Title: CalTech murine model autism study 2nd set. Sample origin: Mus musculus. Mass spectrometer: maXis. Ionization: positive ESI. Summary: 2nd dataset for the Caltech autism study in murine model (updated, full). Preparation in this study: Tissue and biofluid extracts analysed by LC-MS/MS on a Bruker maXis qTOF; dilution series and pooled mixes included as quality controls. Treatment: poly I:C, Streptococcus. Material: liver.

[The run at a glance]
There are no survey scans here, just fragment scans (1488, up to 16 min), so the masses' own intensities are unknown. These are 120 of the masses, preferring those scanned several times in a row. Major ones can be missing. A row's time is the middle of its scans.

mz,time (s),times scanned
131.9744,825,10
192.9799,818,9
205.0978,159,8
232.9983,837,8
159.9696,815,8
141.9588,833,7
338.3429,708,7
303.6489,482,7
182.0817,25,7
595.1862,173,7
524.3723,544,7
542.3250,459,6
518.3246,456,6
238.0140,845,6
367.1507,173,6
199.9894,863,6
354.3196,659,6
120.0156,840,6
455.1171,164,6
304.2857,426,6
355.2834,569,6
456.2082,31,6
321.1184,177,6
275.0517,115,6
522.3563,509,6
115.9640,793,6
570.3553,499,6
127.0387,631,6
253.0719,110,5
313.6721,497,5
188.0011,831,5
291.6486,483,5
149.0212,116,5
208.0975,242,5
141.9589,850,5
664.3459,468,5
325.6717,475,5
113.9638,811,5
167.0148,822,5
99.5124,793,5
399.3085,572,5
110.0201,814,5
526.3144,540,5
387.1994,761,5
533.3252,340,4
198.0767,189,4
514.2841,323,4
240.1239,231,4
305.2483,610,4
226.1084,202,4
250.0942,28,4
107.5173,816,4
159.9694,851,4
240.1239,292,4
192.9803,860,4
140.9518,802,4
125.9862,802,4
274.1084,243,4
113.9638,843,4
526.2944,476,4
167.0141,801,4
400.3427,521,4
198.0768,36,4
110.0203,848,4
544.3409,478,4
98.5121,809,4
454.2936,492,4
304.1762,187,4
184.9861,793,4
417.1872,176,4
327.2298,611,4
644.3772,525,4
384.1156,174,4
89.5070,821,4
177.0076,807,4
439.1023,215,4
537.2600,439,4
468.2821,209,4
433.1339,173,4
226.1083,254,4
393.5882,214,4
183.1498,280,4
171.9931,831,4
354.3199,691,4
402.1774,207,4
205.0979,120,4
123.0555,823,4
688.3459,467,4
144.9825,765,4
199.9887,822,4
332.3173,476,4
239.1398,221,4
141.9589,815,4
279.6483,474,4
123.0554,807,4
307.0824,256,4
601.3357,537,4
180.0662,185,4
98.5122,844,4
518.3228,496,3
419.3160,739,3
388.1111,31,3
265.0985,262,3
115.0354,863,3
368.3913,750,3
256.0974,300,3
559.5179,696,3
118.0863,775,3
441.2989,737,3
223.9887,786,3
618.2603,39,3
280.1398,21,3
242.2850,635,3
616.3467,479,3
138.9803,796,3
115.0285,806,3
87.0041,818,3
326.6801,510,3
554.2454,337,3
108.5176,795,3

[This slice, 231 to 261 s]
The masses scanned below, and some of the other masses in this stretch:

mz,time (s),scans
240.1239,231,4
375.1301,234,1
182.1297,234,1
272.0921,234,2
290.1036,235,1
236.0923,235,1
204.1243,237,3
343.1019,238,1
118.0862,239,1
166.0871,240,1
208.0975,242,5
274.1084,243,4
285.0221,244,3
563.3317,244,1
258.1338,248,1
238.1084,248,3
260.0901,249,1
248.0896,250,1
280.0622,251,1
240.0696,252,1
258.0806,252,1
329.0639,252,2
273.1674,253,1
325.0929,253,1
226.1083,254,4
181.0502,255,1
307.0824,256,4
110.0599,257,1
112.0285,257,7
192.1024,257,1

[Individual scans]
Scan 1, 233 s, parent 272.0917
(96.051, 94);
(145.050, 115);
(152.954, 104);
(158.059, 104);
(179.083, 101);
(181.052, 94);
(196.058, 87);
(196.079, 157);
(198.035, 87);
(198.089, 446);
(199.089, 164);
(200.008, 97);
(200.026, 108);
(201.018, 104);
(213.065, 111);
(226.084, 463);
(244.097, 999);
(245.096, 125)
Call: C15H14NO4+; most likely C15H13NO4 as [M+H]+. No structure assigned.

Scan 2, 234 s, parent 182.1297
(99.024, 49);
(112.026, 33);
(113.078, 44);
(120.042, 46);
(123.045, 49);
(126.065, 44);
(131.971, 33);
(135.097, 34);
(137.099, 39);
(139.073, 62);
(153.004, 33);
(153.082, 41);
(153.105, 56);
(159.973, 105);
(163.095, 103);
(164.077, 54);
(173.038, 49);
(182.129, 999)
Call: No formula scored well. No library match.

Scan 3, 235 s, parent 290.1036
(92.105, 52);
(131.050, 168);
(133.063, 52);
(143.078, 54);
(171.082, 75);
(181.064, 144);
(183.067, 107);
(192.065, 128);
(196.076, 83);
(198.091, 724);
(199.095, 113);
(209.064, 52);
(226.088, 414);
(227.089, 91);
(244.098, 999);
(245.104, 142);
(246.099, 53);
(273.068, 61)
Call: C15H16NO5+; most likely C15H15NO5 as [M+H]+. No structure assigned.
Assigned peaks: 244.098 C14H14NO3+ (loss of CH2O2); 226.088 C14H12NO2+ (loss of CH2O2 + H2O); 198.091 C13H12NO+ (loss of C2H4O4); 196.076 C13H10NO+ (loss of C2H6O4); 192.065 C10H10NO3+ (loss of C5H6O2); 183.067 C9H11O4+; 181.064 C13H9O+; 171.082 C12H11O+; 131.050 C9H7O+

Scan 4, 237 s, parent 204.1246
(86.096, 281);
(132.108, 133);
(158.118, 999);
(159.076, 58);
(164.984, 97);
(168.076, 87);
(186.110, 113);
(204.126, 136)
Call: Composition C9H18NO4+; not identified further. Likely class: Carboxylic acids and derivatives. A better scan would help confirm this.
Assigned peaks: 204.126 C9H18NO4+ precursor; 158.118 C8H16NO2+ (loss of CH2O2); 86.096 C5H12N+

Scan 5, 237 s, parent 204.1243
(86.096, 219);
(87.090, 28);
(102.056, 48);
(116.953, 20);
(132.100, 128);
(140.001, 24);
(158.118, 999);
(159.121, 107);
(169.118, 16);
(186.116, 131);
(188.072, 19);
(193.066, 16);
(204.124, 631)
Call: Composition C9H18NO4+; not identified further. Likely class: Carboxylic acids and derivatives. A better scan would help confirm this.
Assigned peaks: 204.124 C9H18NO4+ precursor; 158.118 C8H16NO2+ (loss of CH2O2); 102.056 C4H8NO2+; 86.096 C5H12N+

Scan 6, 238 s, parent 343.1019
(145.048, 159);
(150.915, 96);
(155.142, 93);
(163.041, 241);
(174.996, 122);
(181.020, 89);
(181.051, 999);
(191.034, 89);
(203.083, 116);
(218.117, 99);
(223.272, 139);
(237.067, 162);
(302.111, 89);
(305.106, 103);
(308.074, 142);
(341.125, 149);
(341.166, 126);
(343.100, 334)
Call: Best ion formula, uncertain: C15H19O9+.

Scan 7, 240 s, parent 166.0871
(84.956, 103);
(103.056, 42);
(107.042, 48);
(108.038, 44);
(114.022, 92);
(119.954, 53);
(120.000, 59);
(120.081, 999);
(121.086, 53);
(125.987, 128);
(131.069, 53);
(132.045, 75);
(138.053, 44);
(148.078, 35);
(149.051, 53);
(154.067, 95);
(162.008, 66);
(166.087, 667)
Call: Composition C9H12NO2+; not identified further. May be an in-source fragment.
Assigned peaks: 166.087 C9H12NO2+ precursor; 132.045 C8H6NO+; 120.081 C8H10N+ (loss of CH2O2)

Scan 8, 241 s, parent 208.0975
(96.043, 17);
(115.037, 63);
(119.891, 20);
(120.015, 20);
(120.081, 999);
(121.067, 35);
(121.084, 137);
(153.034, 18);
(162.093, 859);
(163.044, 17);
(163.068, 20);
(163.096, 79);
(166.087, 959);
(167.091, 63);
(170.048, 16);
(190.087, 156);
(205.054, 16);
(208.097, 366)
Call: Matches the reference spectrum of N-acetylphenylalanine. Formula C11H13NO3, ion [M+H]+, structure CC(=O)NC(Cc1ccccc1)C(=O)O. Class: Organic acids and derivatives / Carboxylic acids and derivatives.
Assigned peaks: 208.097 C11H14NO3+ precursor; 190.087 C11H12NO2+ (loss of H2O); 166.087 C9H12NO2+ (loss of C2H2O); 162.093 C10H12NO+ (loss of CH2O2); 120.081 C8H10N+ phenylalanine immonium

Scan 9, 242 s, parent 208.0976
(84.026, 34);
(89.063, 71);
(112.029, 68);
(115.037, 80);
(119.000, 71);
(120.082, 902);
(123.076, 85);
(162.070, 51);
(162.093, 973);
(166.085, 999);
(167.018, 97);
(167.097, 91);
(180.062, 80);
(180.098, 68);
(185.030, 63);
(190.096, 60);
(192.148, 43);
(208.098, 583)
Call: Likely N-acetylphenylalanine, CC(=O)NC(Cc1ccccc1)C(=O)O (C11H13NO3, [M+H]+). Likely class: Carboxylic acids and derivatives.
Structure candidates for C11H13NO3 [M+H]+, most likely first: N-acetylphenylalanine, CC(=O)NC(Cc1ccccc1)C(=O)O (0.89); other (0.11)
Assigned peaks: 208.098 C11H14NO3+ precursor; 166.085 C9H12NO2+ (loss of C2H2O); 162.093 C10H12NO+ (loss of CH2O2); 120.082 C8H10N+ phenylalanine immonium

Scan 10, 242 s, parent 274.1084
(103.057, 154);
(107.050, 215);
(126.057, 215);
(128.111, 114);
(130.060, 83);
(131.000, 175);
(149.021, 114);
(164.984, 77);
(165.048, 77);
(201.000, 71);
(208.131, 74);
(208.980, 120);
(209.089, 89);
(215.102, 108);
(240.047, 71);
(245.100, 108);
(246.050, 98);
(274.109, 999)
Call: Best ion formula, uncertain: C15H16NO4+.

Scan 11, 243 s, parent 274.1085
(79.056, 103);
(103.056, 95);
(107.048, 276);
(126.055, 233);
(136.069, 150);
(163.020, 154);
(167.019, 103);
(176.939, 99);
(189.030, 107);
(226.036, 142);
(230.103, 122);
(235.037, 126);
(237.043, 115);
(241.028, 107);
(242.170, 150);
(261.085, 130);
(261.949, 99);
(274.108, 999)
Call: Best ion formula, uncertain: C15H16NO4+. A better scan would help confirm this.

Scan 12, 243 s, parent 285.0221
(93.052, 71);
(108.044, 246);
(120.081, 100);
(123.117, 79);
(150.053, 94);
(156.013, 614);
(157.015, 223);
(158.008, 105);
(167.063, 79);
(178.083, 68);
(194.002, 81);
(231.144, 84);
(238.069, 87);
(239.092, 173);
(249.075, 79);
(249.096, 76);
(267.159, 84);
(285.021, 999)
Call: Best ion formula, uncertain: C10H10ClN4O2S+.

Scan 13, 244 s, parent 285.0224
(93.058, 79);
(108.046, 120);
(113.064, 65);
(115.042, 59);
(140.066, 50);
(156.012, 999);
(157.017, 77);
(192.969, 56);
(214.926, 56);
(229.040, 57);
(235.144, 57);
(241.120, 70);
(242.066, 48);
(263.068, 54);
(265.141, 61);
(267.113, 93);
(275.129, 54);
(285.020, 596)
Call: [M+H]+ of C10H9ClN4O2S; best candidate, uncertain: Sulfachloropyridazine, Nc1ccc(S(=O)(=O)Nc2ccc(Cl)nn2)cc1. Likely class: Benzene and substituted derivatives.
Structure candidates for C10H9ClN4O2S [M+H]+, most likely first: Sulfachloropyridazine, Nc1ccc(S(=O)(=O)Nc2ccc(Cl)nn2)cc1 (0.58); Sulfaclozine, Nc1ccc(S(=O)(=O)Nc2cncc(Cl)n2)cc1 (0.26); other (0.16)
Assigned peaks: 285.020 C10H10ClN4O2S+ precursor; 156.012 C6H6NO2S+

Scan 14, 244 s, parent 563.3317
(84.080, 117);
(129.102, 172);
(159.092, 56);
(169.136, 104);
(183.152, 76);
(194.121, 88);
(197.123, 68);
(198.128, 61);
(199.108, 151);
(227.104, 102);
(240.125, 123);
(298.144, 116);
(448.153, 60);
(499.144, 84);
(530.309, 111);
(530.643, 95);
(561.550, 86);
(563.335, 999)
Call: Small ions: 159.092 C10H11N2+, 84.080 C5H10N+. No formula scored well. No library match.

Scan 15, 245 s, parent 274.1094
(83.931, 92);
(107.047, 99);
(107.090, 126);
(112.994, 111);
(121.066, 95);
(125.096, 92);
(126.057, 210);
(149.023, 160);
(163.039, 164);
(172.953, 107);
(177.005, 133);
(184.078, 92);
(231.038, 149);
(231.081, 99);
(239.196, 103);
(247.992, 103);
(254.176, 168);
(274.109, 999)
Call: Best ion formula, uncertain: C15H16NO4+. A better scan would help confirm this.

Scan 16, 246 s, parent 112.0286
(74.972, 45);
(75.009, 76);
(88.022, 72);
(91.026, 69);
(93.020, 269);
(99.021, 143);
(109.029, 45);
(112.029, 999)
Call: No formula scored well. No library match.

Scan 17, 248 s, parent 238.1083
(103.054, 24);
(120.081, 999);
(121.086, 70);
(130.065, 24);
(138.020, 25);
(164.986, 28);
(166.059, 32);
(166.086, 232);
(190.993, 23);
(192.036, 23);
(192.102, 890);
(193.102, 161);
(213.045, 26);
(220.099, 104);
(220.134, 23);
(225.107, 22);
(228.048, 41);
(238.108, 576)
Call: [M+H]+ of C12H15NO4; best candidate, uncertain: N-lactoyl-phenylalanine, CC(O)C(=O)NC(Cc1ccccc1)C(=O)O. Likely class: Carboxylic acids and derivatives.
Structure candidates for C12H15NO4 [M+H]+, most likely first: N-lactoyl-phenylalanine, CC(O)C(=O)NC(Cc1ccccc1)C(=O)O (0.60); 3-hydroxypropionyl phenylalanine, O=C(CCO)NC(Cc1ccccc1)C(=O)O (0.07); other (0.33)
Assigned peaks: 238.108 C12H16NO4+ precursor; 220.099 C12H14NO3+ (loss of H2O); 192.102 C11H14NO2+ (loss of CH2O2); 166.086 C9H12NO2+ (loss of C3H4O2); 120.081 C8H10N+

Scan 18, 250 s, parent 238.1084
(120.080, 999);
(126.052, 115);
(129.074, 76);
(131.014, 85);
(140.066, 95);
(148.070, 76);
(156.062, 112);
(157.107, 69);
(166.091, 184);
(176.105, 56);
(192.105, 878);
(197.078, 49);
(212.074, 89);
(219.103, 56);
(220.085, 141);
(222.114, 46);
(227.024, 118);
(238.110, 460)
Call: Composition C12H16NO4+; not identified further. A better scan would help confirm this.

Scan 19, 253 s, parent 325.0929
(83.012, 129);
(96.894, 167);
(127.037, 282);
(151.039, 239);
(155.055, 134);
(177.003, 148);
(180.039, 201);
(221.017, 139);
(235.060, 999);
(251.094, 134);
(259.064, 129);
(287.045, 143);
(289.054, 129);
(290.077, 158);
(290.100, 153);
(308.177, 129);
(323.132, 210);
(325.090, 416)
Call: Best ion formula, uncertain: C15H17O8+. A better scan would help confirm this. Some main peaks are unassigned, so the spectrum may be mixed.

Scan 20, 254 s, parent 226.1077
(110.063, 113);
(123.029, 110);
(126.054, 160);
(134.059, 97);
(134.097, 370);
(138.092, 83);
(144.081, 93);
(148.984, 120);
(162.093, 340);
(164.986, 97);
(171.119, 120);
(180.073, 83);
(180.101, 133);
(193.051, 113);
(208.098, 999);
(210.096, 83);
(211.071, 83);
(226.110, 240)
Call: C11H16NO4+; most likely C11H15NO4 as [M+H]+. No structure assigned.
Assigned peaks: 226.110 C11H16NO4+ precursor; 208.098 C11H14NO3+ (loss of H2O); 144.081 C10H10N+; 138.092 C8H12NO+ (loss of C3H4O3); 134.097 C9H12N+ (loss of C2H4O4); 134.059 C8H8NO+ (loss of C3H8O3); 126.054 C6H8NO2+

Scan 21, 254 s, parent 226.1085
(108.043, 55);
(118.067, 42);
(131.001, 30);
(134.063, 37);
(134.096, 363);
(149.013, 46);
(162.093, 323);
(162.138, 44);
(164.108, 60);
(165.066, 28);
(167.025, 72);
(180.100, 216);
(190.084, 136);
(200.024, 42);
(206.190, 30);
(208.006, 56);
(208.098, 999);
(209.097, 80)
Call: C11H16NO4+; most likely C11H15NO4 as [M+H]+. No structure assigned. A better scan would help confirm this.
Assigned peaks: 208.098 C11H14NO3+ (loss of H2O); 164.108 C10H14NO+ (loss of CH2O3); 162.093 C10H12NO+ (loss of CH2O2 + H2O); 134.096 C9H12N+ (loss of C2H4O4)

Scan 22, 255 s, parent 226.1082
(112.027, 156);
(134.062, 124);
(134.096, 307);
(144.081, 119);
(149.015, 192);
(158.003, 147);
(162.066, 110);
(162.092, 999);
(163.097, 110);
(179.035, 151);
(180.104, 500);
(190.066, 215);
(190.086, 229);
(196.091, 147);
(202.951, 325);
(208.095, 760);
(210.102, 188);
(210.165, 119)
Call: C11H16NO4+; most likely C11H15NO4 as [M+H]+. No structure assigned.

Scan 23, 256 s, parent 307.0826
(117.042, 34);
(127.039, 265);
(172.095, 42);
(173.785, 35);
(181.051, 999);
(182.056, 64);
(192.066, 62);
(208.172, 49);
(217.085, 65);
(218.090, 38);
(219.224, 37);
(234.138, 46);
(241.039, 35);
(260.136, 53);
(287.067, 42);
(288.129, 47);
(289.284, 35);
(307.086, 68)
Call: Best ion formula, uncertain: C15H15O7+. A better scan would help confirm this.
Structure candidates for C15H14O7 [M+H]+, most likely first: Leucocyanidin, Oc1cc(O)c2c(c1)OC(c1ccc(O)c(O)c1)C(O)C2O (0.18); other (0.82)
Assigned peaks: 217.085 C13H13O3+ (loss of C2H2O4); 181.051 C9H9O4+; 127.039 C6H7O3+

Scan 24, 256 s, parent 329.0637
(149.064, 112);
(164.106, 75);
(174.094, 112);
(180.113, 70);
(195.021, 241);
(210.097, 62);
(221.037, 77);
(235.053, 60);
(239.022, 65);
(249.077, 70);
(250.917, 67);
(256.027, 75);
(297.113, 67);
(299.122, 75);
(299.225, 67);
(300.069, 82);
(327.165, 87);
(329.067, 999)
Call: Best ion formula, uncertain: C15H14NaO7+. Another ion of the same compound would help confirm this.

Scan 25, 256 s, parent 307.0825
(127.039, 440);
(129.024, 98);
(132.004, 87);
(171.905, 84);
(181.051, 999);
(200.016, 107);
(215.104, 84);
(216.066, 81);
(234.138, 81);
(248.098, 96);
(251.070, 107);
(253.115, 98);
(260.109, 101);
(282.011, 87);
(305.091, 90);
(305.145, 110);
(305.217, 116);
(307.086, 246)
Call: Best ion formula, uncertain: C15H15O7+.
Assigned peaks: 181.051 C9H9O4+; 127.039 C6H7O3+

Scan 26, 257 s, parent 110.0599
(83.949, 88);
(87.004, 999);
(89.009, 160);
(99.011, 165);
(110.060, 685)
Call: Best ion formula, uncertain: C6H8NO+. Some main peaks are unassigned, so the spectrum may be mixed.

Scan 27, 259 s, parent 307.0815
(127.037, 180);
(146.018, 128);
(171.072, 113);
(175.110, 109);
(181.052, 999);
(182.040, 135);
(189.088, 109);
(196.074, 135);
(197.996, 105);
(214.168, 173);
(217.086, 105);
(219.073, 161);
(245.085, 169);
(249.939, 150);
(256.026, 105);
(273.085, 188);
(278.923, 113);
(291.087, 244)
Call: Best ion formula, uncertain: C15H15O7+. A better scan would help confirm this. Some main peaks are unassigned, so the spectrum may be mixed.

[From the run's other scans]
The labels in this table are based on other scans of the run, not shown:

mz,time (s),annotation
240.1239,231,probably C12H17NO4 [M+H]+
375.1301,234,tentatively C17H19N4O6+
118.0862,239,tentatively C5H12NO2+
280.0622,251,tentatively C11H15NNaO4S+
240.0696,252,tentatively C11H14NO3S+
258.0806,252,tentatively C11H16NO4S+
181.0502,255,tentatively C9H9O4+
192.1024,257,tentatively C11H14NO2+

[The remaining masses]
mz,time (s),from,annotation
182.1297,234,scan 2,unknown
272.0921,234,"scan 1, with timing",probably [M+H-H2O]+ of the molecule that gives 290.1036 (C15H15NO5)
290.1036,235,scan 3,probably C15H15NO5 [M+H]+
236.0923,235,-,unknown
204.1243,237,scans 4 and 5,probably C9H18NO4+
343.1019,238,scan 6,tentatively C15H19O9+
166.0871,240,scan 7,C9H12NO2+
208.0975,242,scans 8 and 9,"putatively N-acetylphenylalanine, C11H13NO3 [M+H]+"
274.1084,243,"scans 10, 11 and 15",tentatively C15H16NO4+
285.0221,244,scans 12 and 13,"tentatively Sulfachloropyridazine, C10H9ClN4O2S [M+H]+, often an added standard"
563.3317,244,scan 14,unknown
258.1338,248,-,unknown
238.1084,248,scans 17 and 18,"tentatively N-lactoyl-phenylalanine, C12H15NO4 [M+H]+"
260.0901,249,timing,probably [M+Na]+ of the molecule that gives 238.1084 (tentatively N-lactoyl-phenylalanine)
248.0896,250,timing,probably [M+Na]+ of the molecule that gives 226.1083 (C11H15NO4)
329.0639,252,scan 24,tentatively C15H14NaO7+
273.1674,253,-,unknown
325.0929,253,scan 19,tentatively C15H17O8+ (the spectrum may be mixed)
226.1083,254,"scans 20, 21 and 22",probably C11H15NO4 [M+H]+
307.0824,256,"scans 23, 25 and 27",tentatively C15H15O7+
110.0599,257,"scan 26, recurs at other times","tentatively C6H8NO+ (the spectrum may be mixed) (perhaps background, or a peak's tail)"
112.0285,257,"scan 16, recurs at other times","unknown (perhaps background, or a peak's tail)"

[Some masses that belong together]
- At 235 s, 2 masses probably come from one molecule, C15H15NO5: 290.1036 [M+H]+ and 272.0921 [M+H-H2O]+.
- At 248 s, 2 masses probably come from one molecule, tentatively N-lactoyl-phenylalanine (C12H15NO4): 238.1084 [M+H]+ and 260.0901 [M+Na]+.
- At 254 s, 2 masses probably come from one molecule, C11H15NO4: 226.1083 [M+H]+ and 248.0896 [M+Na]+.